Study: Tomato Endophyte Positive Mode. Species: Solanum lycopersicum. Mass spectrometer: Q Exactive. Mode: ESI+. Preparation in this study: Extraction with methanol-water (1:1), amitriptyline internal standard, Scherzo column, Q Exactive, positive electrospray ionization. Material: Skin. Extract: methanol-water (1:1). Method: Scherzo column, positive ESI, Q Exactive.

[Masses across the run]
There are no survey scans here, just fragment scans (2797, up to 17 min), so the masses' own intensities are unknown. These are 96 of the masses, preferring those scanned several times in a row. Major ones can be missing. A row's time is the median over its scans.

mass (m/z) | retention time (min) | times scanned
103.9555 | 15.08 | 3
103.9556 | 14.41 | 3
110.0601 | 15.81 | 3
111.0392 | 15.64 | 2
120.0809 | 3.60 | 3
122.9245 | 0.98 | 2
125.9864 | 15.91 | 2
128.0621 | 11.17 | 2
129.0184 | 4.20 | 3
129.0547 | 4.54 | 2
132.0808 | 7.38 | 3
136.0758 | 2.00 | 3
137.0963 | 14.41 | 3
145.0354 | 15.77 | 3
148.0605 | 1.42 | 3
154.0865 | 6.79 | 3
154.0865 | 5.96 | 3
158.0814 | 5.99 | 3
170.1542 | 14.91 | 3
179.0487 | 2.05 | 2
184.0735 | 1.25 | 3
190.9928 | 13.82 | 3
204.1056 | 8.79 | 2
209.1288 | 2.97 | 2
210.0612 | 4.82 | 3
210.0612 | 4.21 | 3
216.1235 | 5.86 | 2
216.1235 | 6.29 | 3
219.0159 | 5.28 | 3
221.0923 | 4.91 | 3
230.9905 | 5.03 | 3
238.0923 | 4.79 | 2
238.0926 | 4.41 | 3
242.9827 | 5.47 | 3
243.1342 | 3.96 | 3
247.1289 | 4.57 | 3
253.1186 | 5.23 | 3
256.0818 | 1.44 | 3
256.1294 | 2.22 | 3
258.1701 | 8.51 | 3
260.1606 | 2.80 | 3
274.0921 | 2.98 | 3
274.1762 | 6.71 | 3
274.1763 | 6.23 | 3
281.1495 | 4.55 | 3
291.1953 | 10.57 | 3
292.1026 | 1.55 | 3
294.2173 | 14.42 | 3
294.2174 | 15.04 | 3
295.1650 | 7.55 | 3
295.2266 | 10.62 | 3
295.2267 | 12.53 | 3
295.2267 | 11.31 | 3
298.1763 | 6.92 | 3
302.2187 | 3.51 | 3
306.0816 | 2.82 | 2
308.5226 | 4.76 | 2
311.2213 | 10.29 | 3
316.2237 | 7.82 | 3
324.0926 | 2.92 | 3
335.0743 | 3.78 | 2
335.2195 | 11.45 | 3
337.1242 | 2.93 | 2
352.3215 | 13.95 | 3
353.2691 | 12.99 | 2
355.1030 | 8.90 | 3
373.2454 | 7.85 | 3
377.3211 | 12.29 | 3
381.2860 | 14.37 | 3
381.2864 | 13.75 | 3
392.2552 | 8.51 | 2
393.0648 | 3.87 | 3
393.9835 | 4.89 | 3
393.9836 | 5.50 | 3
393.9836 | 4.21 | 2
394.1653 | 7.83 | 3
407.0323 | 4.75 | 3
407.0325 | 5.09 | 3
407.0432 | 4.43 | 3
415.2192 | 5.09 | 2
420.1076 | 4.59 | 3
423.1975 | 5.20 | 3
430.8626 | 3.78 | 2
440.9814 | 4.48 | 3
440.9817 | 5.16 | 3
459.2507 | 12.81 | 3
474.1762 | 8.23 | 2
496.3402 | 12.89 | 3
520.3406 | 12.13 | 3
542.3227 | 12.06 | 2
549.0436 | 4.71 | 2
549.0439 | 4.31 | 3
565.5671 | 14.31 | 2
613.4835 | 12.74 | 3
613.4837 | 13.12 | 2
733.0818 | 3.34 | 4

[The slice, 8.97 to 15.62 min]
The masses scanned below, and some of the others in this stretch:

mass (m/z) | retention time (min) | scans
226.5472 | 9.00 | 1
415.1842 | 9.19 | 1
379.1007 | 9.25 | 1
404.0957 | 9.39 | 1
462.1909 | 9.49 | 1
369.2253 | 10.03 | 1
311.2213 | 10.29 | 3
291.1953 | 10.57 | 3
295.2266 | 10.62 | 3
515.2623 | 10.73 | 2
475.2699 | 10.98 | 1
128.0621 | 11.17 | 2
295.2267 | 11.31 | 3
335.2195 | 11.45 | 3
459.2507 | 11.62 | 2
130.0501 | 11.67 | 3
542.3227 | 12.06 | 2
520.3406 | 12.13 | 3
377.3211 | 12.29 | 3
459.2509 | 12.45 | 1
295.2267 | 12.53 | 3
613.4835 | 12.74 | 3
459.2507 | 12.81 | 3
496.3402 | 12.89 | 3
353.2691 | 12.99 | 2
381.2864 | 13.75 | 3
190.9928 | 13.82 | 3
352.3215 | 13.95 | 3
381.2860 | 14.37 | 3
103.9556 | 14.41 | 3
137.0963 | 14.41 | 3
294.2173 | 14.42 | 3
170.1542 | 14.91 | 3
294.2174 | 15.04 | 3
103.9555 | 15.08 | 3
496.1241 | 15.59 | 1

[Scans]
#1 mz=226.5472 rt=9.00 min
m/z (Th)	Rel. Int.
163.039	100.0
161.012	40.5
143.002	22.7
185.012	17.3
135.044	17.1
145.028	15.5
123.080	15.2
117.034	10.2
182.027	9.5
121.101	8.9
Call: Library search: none. No formula scored well.

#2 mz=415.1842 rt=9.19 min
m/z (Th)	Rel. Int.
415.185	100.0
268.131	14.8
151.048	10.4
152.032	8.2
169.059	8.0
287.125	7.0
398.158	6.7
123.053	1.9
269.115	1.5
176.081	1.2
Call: C20H28N2NaO6+; most likely C20H28N2O6 as [M+Na]+. No structure assigned. (p = 0.99).
Peaks: 415.185 precursor; 398.158 C20H25NNaO6+ (NH3 lost); 269.115 C15H18NaO3+ (C5H10N2O3 lost); 268.131 C15H19NNaO2+ (C5H9NO4 lost); 169.059 C5H10N2NaO3+; 152.032 C5H7NNaO3+; 151.048 C5H8N2NaO2+; 123.053 C4H8N2NaO+
Structure candidates for C20H28N2O6 [M+Na]+, most likely first: CC(C=CC1(O)C(C)=CC(=O)CC1(C)C)=CC(=O)NC(CCC(N)=O)C(=O)O (45%); something else (55%)

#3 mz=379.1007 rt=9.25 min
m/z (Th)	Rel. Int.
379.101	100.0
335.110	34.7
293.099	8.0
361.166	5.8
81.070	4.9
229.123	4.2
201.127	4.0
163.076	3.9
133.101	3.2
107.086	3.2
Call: C16H20NaO9+; most likely C16H20O9 as [M+Na]+. No structure assigned. (p = 0.95).
Peaks: 379.101 precursor; 335.110 C15H20NaO7+ (CO2 lost); 293.099 C13H18NaO6+ (C3H2O3 lost); 163.076 C10H11O2+; 133.101 C10H13+; 107.086 C8H11+; 81.070 C6H9+
Structure candidates for C16H20O9 [M+Na]+, most likely first: O=C(O)CC(=O)OCC1OC(OCc2ccccc2)C(O)C(O)C1O (19%); Cc1ccc(OC2OC(COC(=O)CC(=O)O)C(O)C(O)C2O)cc1 (in silico) (5%); something else (76%)

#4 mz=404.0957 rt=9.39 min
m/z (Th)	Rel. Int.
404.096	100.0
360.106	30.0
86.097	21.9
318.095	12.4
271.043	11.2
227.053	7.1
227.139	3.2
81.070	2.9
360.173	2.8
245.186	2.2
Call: C17H19NNaO9+; most likely C17H19NO9 as [M+Na]+. No structure assigned. (p = 0.94). Class: Organooxygen compounds.
Peaks: 404.096 precursor; 360.106 C16H19NNaO7+ (CO2 lost); 318.095 C14H17NNaO6+ (C3H2O3 lost); 271.043 C9H12NaO8+ (C8H7NO lost); 227.053 C8H12NaO6+ (C9H7NO3 lost); 86.097 C5H12N+; 81.070 C6H9+

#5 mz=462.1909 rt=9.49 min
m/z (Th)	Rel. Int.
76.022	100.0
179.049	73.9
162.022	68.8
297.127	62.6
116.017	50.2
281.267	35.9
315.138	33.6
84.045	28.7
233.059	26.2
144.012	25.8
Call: C19H32N3O8S+; most likely C19H31N3O8S as [M+H]+. No structure assigned. (p = 0.91). Class: Carboxylic acids and derivatives.
Peaks: 315.138 C14H23N2O4S+ (C5H9NO4 lost); 297.127 C14H21N2O3S+ (C5H11NO5 lost); 162.022 C5H8NO3S+; 144.012 C5H6NO2S+; 116.017 C4H6NOS+; 84.045 C4H6NO+; 76.022 C2H6NS+
Structure candidates for C19H31N3O8S [M+H]+, most likely first: CCCCCC(O)C=C(C=O)NC(CCC(=O)NC(CS)C(=O)NCC(=O)O)C(=O)O (18%); something else (82%)

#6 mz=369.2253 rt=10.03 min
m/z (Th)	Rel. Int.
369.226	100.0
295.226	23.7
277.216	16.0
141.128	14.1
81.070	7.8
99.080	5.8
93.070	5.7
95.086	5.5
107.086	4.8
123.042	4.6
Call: Best ion formula, uncertain: C18H34NaO6+. The call may need more than this one scan. (p = 0.59).
Peaks: 369.226 precursor; 295.226 C18H31O3+; 277.216 C18H29O2+; 141.128 C9H17O+; 123.042 C5H8NaO2+; 107.086 C8H11+; 99.080 C6H11O+; 95.086 C7H11+; 93.070 C7H9+; 81.070 C6H9+

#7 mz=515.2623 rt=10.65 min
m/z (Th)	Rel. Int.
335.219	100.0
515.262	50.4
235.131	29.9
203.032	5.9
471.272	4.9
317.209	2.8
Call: C27H40NaO8+; most likely C27H40O8 as [M+Na]+. No structure assigned. (p = 0.97).
Peaks: 515.262 precursor; 471.272 C26H40NaO6+ (CO2 lost); 335.219 C18H32NaO4+ (C9H8O4 lost); 235.131 C12H20NaO3+; 203.032 C9H8NaO4+

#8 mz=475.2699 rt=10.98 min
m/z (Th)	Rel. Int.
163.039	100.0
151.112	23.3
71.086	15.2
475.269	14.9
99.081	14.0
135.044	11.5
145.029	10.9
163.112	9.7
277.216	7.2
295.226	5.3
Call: Best ion formula, uncertain: C27H39O7+. (p = 0.69).
Peaks: 475.269 precursor; 295.226 C18H31O3+ (C9H8O4 lost); 277.216 C18H29O2+ (C9H10O5 lost); 163.112 C11H15O+; 163.039 C9H7O3+; 151.112 C10H15O+; 145.029 C9H5O2+; 135.044 C8H7O2+; 99.081 C6H11O+; 71.086 C5H11+

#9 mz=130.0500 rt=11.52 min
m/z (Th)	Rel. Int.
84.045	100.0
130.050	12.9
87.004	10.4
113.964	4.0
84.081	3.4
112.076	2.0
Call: C5H8NO3+; most likely C5H7NO3 as [M+H]+. No structure assigned. (p = 0.88).
Peaks: 130.050 precursor; 84.045 C4H6NO+ (CH2O2 lost)
Structure candidates for C5H7NO3 [M+H]+, most likely first: Pyroglutamic acid, O=C1CCC(C(=O)O)N1 (12%); something else (88%)

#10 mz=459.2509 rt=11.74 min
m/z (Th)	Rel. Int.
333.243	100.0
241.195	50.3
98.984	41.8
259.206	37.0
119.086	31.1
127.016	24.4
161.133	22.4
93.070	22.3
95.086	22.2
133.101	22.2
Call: C23H40O7P+; most likely C23H39O7P as [M+H]+. No structure assigned. (p = 0.93). Class: Glycerophospholipids.
Peaks: 333.243 C21H33O3+ (C2H7O4P lost); 259.206 C18H27O+; 241.195 C18H25+; 161.133 C12H17+; 133.101 C10H13+; 127.016 C2H8O4P+; 119.086 C9H11+; 98.984 H4O4P+; 95.086 C7H11+; 93.070 C7H9+
Structure candidates for C23H39O7P [M+H]+, most likely first: CCC=CCC=CCC=CCC=CCCCCC(=O)OCC(O)COP(=O)(O)OCC (in silico) (15%); CCC=CCC=CCC=CCC=CCCCCC(=O)OC(CO)COP(=O)(O)OCC (in silico) (3%); something else (82%)

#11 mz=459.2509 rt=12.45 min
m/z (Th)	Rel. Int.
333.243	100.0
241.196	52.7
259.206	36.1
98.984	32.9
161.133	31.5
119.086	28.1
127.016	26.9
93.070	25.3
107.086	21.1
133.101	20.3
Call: C23H40O7P+; most likely C23H39O7P as [M+H]+. No structure assigned. (p = 0.93). Class: Glycerophospholipids.
Peaks: 333.243 C21H33O3+ (C2H7O4P lost); 259.206 C18H27O+; 241.196 C18H25+; 161.133 C12H17+; 133.101 C10H13+; 127.016 C2H8O4P+; 119.086 C9H11+; 107.086 C8H11+; 98.984 H4O4P+; 93.070 C7H9+
Structure candidates for C23H39O7P [M+H]+, most likely first: CCC=CCC=CCC=CCC=CCCCCC(=O)OCC(O)COP(=O)(O)OCC (in silico) (15%); CCC=CCC=CCC=CCC=CCCCCC(=O)OC(CO)COP(=O)(O)OCC (in silico) (3%); something else (82%)

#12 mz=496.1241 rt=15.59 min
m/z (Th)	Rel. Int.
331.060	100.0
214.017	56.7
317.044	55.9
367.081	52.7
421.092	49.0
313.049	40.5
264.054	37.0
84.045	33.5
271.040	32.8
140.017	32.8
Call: C17H26N3O12S+; most likely C17H25N3O12S as [M+H]+. No structure assigned. (p = 0.97). Class: Carboxylic acids and derivatives.
Peaks: 421.092 C15H21N2O10S+ (C2H5NO2 lost); 367.081 C12H19N2O9S+ (C5H7NO3 lost); 331.060 C12H15N2O7S+ (C5H11NO5 lost); 317.044 C11H13N2O7S+ (C6H13NO5 lost); 313.049 C12H13N2O6S+ (C5H13NO6 lost); 271.040 C10H11N2O5S+; 264.054 C9H14NO6S+; 214.017 C8H8NO4S+; 140.017 C6H6NOS+; 84.045 C4H6NO+

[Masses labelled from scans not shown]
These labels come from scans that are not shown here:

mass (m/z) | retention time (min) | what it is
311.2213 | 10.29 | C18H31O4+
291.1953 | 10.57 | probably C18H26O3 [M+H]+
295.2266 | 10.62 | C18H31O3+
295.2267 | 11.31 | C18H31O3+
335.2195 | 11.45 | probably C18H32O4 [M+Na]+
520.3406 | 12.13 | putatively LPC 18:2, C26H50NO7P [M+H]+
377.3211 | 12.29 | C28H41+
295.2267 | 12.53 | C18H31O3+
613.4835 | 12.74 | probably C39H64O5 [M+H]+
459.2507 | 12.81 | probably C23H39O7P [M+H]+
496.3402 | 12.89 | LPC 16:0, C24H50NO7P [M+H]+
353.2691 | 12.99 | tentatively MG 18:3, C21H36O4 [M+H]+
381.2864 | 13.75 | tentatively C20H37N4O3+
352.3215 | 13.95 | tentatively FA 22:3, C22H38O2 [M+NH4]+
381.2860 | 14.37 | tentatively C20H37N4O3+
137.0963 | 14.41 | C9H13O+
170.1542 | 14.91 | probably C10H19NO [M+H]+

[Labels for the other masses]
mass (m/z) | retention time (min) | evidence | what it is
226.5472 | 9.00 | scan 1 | no label
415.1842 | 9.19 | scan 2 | probably C20H28N2O6 [M+Na]+
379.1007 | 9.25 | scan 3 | probably C16H20O9 [M+Na]+
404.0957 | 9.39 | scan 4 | probably C17H19NO9 [M+Na]+
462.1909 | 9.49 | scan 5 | probably C19H31N3O8S [M+H]+
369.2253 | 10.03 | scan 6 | tentatively C18H34NaO6+
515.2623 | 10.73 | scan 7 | probably C27H40O8 [M+Na]+
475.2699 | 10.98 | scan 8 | tentatively C27H39O7+
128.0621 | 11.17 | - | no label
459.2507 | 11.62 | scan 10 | probably C23H39O7P [M+H]+
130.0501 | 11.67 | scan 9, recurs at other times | probably C5H7NO3 [M+H]+ (perhaps background, or a peak's tail)
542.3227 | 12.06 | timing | probably [M+Na]+ of the molecule that gives 520.3406 (putatively LPC 18:2)
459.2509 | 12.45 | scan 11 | probably C23H39O7P [M+H]+
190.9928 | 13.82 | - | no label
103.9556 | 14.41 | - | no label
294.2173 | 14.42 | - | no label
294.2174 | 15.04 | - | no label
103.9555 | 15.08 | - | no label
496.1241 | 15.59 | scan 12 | probably C17H25N3O12S [M+H]+

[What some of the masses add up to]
- At 12.13 min, 2 masses probably come from one molecule, putatively LPC 18:2 (C26H50NO7P): 520.3406 [M+H]+ and 542.3227 [M+Na]+.